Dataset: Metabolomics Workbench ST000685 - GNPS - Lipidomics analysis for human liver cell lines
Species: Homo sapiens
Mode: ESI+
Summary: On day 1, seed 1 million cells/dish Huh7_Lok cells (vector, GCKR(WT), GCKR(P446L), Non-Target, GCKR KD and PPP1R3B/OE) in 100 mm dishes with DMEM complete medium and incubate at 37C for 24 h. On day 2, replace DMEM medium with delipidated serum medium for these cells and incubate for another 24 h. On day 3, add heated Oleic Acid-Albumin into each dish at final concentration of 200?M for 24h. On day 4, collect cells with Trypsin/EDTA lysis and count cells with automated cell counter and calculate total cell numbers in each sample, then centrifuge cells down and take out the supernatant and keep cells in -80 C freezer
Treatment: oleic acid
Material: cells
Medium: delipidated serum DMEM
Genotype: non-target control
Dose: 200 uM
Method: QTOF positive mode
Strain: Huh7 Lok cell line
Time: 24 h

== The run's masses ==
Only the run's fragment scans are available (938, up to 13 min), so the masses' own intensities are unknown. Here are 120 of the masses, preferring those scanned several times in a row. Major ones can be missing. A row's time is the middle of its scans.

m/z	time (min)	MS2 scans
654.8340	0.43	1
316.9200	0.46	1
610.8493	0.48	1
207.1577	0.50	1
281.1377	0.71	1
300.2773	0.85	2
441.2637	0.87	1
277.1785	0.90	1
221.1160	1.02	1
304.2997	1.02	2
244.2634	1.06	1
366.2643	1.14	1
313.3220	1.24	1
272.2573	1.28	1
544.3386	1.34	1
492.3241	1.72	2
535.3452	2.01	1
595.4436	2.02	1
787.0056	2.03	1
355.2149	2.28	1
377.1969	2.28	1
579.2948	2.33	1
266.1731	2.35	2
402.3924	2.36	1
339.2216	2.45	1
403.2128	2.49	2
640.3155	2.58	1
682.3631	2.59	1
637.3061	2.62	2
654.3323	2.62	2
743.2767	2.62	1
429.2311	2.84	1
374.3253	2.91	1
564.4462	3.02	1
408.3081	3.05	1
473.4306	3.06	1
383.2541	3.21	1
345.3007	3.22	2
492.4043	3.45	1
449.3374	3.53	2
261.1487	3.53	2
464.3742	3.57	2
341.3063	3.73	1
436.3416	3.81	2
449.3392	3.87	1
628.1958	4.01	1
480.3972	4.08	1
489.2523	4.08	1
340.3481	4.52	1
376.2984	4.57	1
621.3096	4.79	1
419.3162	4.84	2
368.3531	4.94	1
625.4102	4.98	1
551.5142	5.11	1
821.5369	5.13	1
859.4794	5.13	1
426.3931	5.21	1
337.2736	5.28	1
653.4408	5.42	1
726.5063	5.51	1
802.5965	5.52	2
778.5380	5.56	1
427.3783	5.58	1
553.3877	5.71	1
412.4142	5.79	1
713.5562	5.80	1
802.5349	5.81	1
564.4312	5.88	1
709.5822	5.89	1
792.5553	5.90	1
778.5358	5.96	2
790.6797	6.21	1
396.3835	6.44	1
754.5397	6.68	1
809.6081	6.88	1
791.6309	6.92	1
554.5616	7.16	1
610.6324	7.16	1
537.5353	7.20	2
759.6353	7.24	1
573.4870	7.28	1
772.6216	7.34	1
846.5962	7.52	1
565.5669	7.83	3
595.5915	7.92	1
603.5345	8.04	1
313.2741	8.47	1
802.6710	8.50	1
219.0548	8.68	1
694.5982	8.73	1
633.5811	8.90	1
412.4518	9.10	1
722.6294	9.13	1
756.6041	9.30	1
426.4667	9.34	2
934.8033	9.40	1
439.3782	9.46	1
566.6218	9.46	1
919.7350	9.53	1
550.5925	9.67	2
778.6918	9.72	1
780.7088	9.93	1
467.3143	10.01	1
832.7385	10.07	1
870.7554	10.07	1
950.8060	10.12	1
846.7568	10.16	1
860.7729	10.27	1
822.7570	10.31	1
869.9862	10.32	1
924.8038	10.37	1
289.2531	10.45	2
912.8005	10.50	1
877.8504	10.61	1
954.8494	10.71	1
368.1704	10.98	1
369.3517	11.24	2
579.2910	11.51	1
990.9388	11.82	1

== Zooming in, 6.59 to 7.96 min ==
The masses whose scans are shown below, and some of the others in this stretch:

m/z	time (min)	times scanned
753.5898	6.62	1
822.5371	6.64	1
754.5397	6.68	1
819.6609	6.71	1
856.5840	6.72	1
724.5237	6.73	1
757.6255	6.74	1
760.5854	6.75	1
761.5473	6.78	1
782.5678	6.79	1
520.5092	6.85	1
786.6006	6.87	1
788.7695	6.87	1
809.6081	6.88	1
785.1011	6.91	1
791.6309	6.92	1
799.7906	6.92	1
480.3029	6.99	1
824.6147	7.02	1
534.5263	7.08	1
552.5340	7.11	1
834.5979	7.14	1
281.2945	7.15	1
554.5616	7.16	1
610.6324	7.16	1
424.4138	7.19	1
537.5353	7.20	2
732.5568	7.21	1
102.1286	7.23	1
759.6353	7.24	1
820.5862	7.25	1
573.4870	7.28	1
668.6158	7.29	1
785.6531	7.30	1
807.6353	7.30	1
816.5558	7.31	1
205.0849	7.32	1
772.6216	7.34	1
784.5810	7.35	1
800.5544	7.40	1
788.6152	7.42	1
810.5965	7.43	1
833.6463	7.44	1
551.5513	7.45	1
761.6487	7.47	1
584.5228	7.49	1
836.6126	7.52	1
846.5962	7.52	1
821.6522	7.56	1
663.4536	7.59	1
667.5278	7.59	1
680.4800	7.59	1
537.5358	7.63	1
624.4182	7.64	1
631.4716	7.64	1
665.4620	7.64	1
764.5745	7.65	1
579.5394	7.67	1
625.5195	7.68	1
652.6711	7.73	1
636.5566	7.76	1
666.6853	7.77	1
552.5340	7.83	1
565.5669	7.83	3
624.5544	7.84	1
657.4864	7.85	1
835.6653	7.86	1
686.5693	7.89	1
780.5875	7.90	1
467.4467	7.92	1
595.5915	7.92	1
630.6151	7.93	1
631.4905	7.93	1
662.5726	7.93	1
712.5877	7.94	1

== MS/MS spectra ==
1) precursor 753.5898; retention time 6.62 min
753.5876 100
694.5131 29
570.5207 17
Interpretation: Lipid SM 36:1;O2 (C41H83N2O6P, [M+Na]+); chains and positions are not fixed. Confidence 0.95.
Peak assignments: m/z 694.5131 C38H74NNaO6P+; m/z 753.5876 C41H83N2NaO6P+ precursor

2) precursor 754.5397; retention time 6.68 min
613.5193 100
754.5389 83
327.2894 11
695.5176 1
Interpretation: Composition C42H77NO8P+; not identified further. Confidence 0.99. Class: Glycerophospholipids.
Peak assignments: m/z 327.2894 C20H39O3+; m/z 613.5193 C40H69O4+; m/z 754.5389 C42H77NO8P+ precursor

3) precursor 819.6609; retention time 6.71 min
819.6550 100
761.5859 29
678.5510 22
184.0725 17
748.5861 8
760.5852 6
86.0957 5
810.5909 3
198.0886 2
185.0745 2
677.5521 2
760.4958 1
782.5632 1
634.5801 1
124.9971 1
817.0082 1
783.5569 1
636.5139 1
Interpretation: Mass differences fit C3H9N to 760.5852. By mass alone: 86.0957 C5H12N+. No confident formula. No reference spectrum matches.

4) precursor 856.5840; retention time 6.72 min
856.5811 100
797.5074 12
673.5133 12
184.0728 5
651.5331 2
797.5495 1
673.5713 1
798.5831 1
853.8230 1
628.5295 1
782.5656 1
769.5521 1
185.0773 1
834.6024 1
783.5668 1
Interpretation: Ion C48H84NNaO8P+, likely [M+Na]+ of C48H84NO8P; structure open. Confidence 0.84. Class: Glycerophospholipids.
Peak assignments: m/z 797.5074 C45H75NaO8P+; m/z 797.5495 C48H78O7P+; m/z 856.5811 C48H84NNaO8P+ precursor

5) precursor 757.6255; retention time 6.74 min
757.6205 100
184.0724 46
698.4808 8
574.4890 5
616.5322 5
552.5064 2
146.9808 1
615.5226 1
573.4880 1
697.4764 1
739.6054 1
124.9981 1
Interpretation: Lipid SM 38:2;O2 (C43H85N2O6P, [M+H]+); chains and positions are not fixed. Confidence 0.98.
Peak assignments: m/z 184.0724 C5H15NO4P+; m/z 757.6205 C43H86N2O6P+ precursor

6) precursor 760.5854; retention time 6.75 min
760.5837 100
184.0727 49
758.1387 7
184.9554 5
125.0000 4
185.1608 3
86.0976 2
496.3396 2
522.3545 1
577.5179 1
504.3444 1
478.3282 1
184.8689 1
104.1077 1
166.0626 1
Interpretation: [M+H]+ of PC 34:1, C42H82NO8P (rule-based lipid annotation). Sum composition; the individual chains are not resolved.
Peak assignments: m/z 125.0000 C2H6O4P+; m/z 184.0727 C5H15NO4P+; m/z 760.5837 C42H83NO8P+ precursor

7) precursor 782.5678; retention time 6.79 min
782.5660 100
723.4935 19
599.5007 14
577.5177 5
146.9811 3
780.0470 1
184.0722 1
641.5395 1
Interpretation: Comes out with scan 6, and the two masses fit one molecule, C42H82NO8P, as [M+H]+ there and [M+Na]+ here. Lipid PC 34:1 (C42H82NO8P, [M+Na]+); chains and positions are not fixed. Confidence 0.94.
Peak assignments: m/z 146.9811 C2H5NaO4P+; m/z 723.4935 C39H73NaO8P+; m/z 782.5660 C42H82NNaO8P+ precursor

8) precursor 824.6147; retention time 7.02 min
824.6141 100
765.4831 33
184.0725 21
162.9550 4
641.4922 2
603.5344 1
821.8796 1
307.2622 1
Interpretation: Composition C47H87NO8P+; not identified further.

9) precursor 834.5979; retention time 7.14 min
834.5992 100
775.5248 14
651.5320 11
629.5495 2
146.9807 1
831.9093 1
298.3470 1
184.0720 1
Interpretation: Best ion formula, uncertain: C46H86NNaO8P+. Confidence 0.59.
Peak assignments: m/z 146.9807 C2H5NaO4P+; m/z 298.3470 C20H44N+; m/z 775.5248 C43H77NaO8P+; m/z 834.5992 C46H86NNaO8P+ precursor

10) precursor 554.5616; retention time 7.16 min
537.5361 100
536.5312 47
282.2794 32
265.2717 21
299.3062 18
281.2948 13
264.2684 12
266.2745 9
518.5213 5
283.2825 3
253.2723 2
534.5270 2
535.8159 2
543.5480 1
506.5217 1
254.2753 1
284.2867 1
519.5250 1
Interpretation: Best ion formula, uncertain: C34H72N3O2+. Another ion of the same compound would help confirm this. Confidence 0.69.
Peak assignments: m/z 264.2684 C18H34N+; m/z 281.2948 C18H37N2+; m/z 282.2794 C18H36NO+; m/z 299.3062 C18H39N2O+; m/z 537.5361 C34H69N2O2+

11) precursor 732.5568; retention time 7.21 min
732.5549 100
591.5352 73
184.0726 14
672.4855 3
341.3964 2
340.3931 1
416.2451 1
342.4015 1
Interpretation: Best ion formula, uncertain: C40H79NO8P+. Confidence 0.83. Class: Glycerophospholipids.
Peak assignments: m/z 184.0726 C5H15NO4P+; m/z 591.5352 C38H71O4+; m/z 732.5549 C40H79NO8P+ precursor

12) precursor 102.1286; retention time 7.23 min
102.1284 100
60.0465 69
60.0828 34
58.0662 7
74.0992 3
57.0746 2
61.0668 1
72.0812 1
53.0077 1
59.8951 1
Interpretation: Best ion formula, uncertain: C6H16N+.

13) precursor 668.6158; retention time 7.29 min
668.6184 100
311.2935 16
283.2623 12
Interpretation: Best ion formula, uncertain: C41H82NO5+. A better scan would help confirm this. Confidence 0.86.
Peak assignments: m/z 283.2623 C18H35O2+; m/z 311.2935 C20H39O2+; m/z 668.6184 C41H82NO5+ precursor

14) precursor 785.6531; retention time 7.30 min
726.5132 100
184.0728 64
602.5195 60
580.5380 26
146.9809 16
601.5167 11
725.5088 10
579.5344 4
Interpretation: Composition C45H90N2O6P+; not identified further.

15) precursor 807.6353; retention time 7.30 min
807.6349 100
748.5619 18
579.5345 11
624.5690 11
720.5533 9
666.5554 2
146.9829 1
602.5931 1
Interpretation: Lipid SM 40:2;O2 (C45H89N2O6P, [M+Na]+); chains and positions are not fixed. Confidence 0.91.
Peak assignments: m/z 748.5619 C42H80NNaO6P+; m/z 807.6349 C45H89N2NaO6P+ precursor

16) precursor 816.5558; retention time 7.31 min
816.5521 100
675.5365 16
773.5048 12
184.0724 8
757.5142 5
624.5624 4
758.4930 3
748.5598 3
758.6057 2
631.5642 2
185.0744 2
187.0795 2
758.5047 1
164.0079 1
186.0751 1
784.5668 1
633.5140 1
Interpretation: Best ion formula, uncertain: C45H80NNaO8P+. Confidence 0.70.
Peak assignments: m/z 164.0079 C2H8NNaO4P+; m/z 773.5048 C43H75NaO8P+; m/z 816.5521 C45H80NNaO8P+ precursor

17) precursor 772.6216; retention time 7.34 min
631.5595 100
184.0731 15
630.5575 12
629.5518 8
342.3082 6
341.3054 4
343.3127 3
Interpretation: Ion C44H87NO7P+, likely [M+H]+ of C44H86NO7P; structure open. Confidence 0.85. Class: Glycerophospholipids. A better scan would help confirm this.
Peak assignments: m/z 184.0731 C5H15NO4P+; m/z 341.3054 C21H41O3+; m/z 629.5518 C41H73O4+; m/z 630.5575 C37H77NO4P+

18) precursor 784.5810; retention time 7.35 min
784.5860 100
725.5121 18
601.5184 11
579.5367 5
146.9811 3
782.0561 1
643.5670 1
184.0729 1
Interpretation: Best ion formula, uncertain: C42H84NNaO8P+. Confidence 0.63. Class: Glycerophospholipids.
Peak assignments: m/z 146.9811 C2H5NaO4P+; m/z 784.5860 C42H84NNaO8P+ precursor

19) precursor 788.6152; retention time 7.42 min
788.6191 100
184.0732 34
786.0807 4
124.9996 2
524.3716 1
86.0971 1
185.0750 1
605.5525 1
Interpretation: phosphatidylcholine; PC 36:1; C44H86NO8P; [M+H]+. Sum composition; the individual chains are not resolved.
Peak assignments: m/z 124.9996 C2H6O4P+; m/z 184.0732 C5H15NO4P+; m/z 788.6191 C44H87NO8P+ precursor

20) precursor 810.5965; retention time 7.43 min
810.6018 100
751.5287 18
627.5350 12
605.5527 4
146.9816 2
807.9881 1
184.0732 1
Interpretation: Comes out with scan 19, and the two masses fit one molecule, C44H86NO8P, as [M+H]+ there and [M+Na]+ here. The ion is then C44H86NNaO8P+.

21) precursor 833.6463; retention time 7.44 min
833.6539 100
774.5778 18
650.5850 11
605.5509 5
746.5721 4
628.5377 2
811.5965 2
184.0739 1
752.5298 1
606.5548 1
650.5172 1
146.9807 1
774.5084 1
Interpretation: Ion C47H91N2NaO6P+, likely [M+Na]+ of C47H91N2O6P; structure open. Confidence 0.82.
Peak assignments: m/z 774.5778 C44H82NNaO6P+; m/z 833.6539 C47H91N2NaO6P+ precursor

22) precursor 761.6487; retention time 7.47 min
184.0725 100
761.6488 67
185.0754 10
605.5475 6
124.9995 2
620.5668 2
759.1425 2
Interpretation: Ion C43H90N2O6P+, likely [M+H]+ of C43H89N2O6P; structure open. Confidence 0.87.
Peak assignments: m/z 184.0725 C5H15NO4P+; m/z 761.6488 C43H90N2O6P+ precursor

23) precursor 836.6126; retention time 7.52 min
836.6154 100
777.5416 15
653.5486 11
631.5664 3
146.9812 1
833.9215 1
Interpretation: Likely the lipid PC 38:2 (C46H88NO8P, [M+Na]+). Another ion of the same compound would help confirm this. Confidence 0.73.
Peak assignments: m/z 146.9812 C2H5NaO4P+; m/z 777.5416 C43H79NaO8P+; m/z 836.6154 C46H88NNaO8P+ precursor

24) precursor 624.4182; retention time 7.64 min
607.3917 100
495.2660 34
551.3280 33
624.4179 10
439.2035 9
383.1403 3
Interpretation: Best ion formula, uncertain: C38H59NO4P+. Confidence 0.64.
Ranked candidates for C38H55O4P [M+NH4]+: 0.15 CC(C)(C)c1ccc(OP(=O)(Oc2ccc(C(C)(C)C)cc2C(C)(C)C)Oc2ccc(C(C)(C)C)cc2C(C)(C)C)cc1 (in silico); 0.85 not listed
Peak assignments: m/z 439.2035 C26H32O4P+; m/z 495.2660 C30H40O4P+; m/z 551.3280 C34H48O4P+; m/z 607.3917 C38H56O4P+; m/z 624.4179 C38H59NO4P+ precursor

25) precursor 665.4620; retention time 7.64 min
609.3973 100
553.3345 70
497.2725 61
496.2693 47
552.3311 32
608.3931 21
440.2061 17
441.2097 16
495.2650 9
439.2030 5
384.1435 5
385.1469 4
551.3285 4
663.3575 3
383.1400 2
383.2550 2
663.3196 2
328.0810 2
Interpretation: Best ion formula, uncertain: C42H64O4P+. The selected precursor is its M+2 isotope peak.

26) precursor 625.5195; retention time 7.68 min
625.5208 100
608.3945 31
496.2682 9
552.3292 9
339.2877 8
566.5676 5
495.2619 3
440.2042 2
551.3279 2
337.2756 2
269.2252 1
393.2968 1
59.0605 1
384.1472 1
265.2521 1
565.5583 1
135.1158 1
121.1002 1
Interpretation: Best ion formula, uncertain: C41H69O4+.

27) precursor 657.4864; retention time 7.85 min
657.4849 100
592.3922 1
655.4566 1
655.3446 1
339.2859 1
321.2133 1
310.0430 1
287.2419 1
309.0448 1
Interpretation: Best ion formula, uncertain: C39H70KO5+. Another ion of the same compound would help confirm this.

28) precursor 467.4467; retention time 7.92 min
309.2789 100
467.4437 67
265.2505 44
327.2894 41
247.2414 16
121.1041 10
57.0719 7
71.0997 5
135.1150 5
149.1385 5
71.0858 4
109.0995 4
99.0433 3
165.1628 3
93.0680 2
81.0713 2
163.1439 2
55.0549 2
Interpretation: Best ion formula, uncertain: C30H59O3+. Confidence 0.76. Class: Fatty Acyls.
Peak assignments: m/z 71.0858 C5H11+; m/z 247.2414 C18H31+; m/z 265.2505 C18H33O+; m/z 309.2789 C20H37O2+; m/z 327.2894 C20H39O3+; m/z 467.4437 C30H59O3+ precursor

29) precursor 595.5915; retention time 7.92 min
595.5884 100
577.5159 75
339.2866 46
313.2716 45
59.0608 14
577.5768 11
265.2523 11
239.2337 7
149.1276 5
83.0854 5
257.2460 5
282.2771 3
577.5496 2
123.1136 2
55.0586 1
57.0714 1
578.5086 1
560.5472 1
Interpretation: Mass differences fit H2O to 577.5768. By mass alone: 149.1276 C6H17N2O2+, 83.0854 C6H11+, 59.0608 C2H7N2+. No confident formula. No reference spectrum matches.

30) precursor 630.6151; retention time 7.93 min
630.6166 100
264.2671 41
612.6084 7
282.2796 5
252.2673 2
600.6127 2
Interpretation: Best ion formula, uncertain: C42H80NO2+. A better scan would help confirm this. Confidence 0.69.
Peak assignments: m/z 252.2673 C17H34N+; m/z 264.2671 C18H34N+; m/z 282.2796 C18H36NO+; m/z 612.6084 C42H78NO+; m/z 630.6166 C42H80NO2+ precursor

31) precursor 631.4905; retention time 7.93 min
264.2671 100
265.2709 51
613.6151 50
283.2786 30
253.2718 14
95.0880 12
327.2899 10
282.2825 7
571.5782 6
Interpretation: A weak lead: HexCer 28:2;O2, C34H63NO8, [M+NH4]+.

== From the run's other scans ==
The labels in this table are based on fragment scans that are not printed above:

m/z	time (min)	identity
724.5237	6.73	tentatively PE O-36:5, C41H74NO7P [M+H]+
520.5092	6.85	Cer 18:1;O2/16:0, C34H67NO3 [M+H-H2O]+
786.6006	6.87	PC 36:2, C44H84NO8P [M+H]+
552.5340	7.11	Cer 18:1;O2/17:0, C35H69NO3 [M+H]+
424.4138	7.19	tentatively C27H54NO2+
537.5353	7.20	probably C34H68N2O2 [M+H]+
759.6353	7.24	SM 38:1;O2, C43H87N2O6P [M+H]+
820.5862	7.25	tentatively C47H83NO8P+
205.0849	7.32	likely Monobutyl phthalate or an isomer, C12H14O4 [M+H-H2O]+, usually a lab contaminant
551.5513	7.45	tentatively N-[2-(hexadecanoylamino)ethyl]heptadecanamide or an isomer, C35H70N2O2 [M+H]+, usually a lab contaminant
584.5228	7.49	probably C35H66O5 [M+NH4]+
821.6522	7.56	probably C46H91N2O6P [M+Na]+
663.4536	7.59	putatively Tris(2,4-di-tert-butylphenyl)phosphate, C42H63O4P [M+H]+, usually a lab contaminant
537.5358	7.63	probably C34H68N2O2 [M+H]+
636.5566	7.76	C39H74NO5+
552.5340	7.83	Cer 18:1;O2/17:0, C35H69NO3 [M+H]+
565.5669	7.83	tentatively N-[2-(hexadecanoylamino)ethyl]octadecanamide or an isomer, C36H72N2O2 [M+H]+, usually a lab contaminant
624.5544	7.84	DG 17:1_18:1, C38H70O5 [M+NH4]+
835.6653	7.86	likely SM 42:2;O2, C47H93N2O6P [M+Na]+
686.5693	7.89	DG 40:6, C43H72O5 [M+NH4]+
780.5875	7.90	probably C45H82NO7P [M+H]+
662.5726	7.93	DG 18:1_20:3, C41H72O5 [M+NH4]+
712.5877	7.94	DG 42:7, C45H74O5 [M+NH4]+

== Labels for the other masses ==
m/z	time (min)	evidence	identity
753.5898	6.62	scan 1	SM 36:1;O2, C41H83N2O6P [M+Na]+
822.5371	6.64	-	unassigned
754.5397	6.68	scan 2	C42H77NO8P+
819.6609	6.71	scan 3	unassigned
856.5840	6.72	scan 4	probably C48H84NO8P [M+Na]+
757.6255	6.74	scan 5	SM 38:2;O2, C43H85N2O6P [M+H]+
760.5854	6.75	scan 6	PC 34:1, C42H82NO8P [M+H]+
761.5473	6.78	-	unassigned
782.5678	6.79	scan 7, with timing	probably [M+Na]+ of the molecule that gives 760.5854 (PC 34:1)
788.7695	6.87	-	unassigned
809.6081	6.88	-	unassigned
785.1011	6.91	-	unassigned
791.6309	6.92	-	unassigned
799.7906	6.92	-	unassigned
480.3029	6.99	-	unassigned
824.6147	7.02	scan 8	probably C47H87NO8P+
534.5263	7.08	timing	probably [M+H-H2O]+ of the molecule that gives 552.5340 (Cer 18:1;O2/17:0)
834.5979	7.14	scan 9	tentatively C46H86NNaO8P+
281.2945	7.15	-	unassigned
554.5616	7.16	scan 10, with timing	probably [M+NH4]+ of the molecule that gives 537.5353 (C34H68N2O2)
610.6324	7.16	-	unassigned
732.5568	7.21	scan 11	tentatively C40H79NO8P+
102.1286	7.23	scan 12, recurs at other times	tentatively C6H16N+ (perhaps background, or a peak's tail)
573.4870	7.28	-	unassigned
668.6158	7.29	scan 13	tentatively C41H82NO5+
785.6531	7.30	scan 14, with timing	probably [M+H]+ of the molecule that gives 807.6353 (SM 40:2;O2)
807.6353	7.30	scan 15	SM 40:2;O2, C45H89N2O6P [M+Na]+
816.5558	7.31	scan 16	tentatively C45H80NNaO8P+
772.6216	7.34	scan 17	probably C44H86NO7P [M+H]+
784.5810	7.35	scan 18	tentatively C42H84NNaO8P+
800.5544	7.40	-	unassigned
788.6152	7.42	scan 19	PC 36:1, C44H86NO8P [M+H]+
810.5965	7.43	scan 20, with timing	probably [M+Na]+ of the molecule that gives 788.6152 (PC 36:1)
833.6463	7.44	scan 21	probably C47H91N2O6P [M+Na]+
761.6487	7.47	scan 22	probably C43H89N2O6P [M+H]+
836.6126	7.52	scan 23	likely PC 38:2, C46H88NO8P [M+Na]+
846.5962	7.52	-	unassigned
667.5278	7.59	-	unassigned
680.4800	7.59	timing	probably [M+NH4]+ of the molecule that gives 663.4536 (putatively Tris(2,4-di-tert-butylphenyl)phosphate), usually a lab contaminant
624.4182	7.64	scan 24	tentatively C38H59NO4P+
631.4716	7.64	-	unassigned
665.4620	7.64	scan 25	perhaps an isotope peak of C42H64O4P+
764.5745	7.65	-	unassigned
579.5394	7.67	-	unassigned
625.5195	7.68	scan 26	tentatively C41H69O4+
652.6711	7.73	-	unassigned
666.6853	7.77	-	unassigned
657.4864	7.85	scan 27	tentatively C39H70KO5+
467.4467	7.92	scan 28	tentatively C30H59O3+
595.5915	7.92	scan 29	unassigned
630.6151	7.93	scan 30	tentatively C42H80NO2+
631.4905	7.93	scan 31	tentatively HexCer 28:2;O2, C34H63NO8 [M+NH4]+

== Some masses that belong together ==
- At 6.75 min, 2 masses probably come from one molecule, PC 34:1 (C42H82NO8P): 760.5854 [M+H]+ and 782.5678 [M+Na]+.
- At 7.11 min, 2 masses probably come from one molecule, Cer 18:1;O2/17:0 (C35H69NO3): 552.5340 [M+H]+ and 534.5263 [M+H-H2O]+.
- At 7.20 min, 2 masses probably come from one molecule, C34H68N2O2: 537.5353 [M+H]+ and 554.5616 [M+NH4]+.
- At 7.30 min, 2 masses probably come from one molecule, SM 40:2;O2 (C45H89N2O6P): 807.6353 [M+Na]+ and 785.6531 [M+H]+.
- At 7.42 min, 2 masses probably come from one molecule, PC 36:1 (C44H86NO8P): 788.6152 [M+H]+ and 810.5965 [M+Na]+.
- At 7.59 min, 2 masses probably come from one molecule, putatively Tris(2,4-di-tert-butylphenyl)phosphate (C42H63O4P), usually a lab contaminant: 663.4536 [M+H]+ and 680.4800 [M+NH4]+.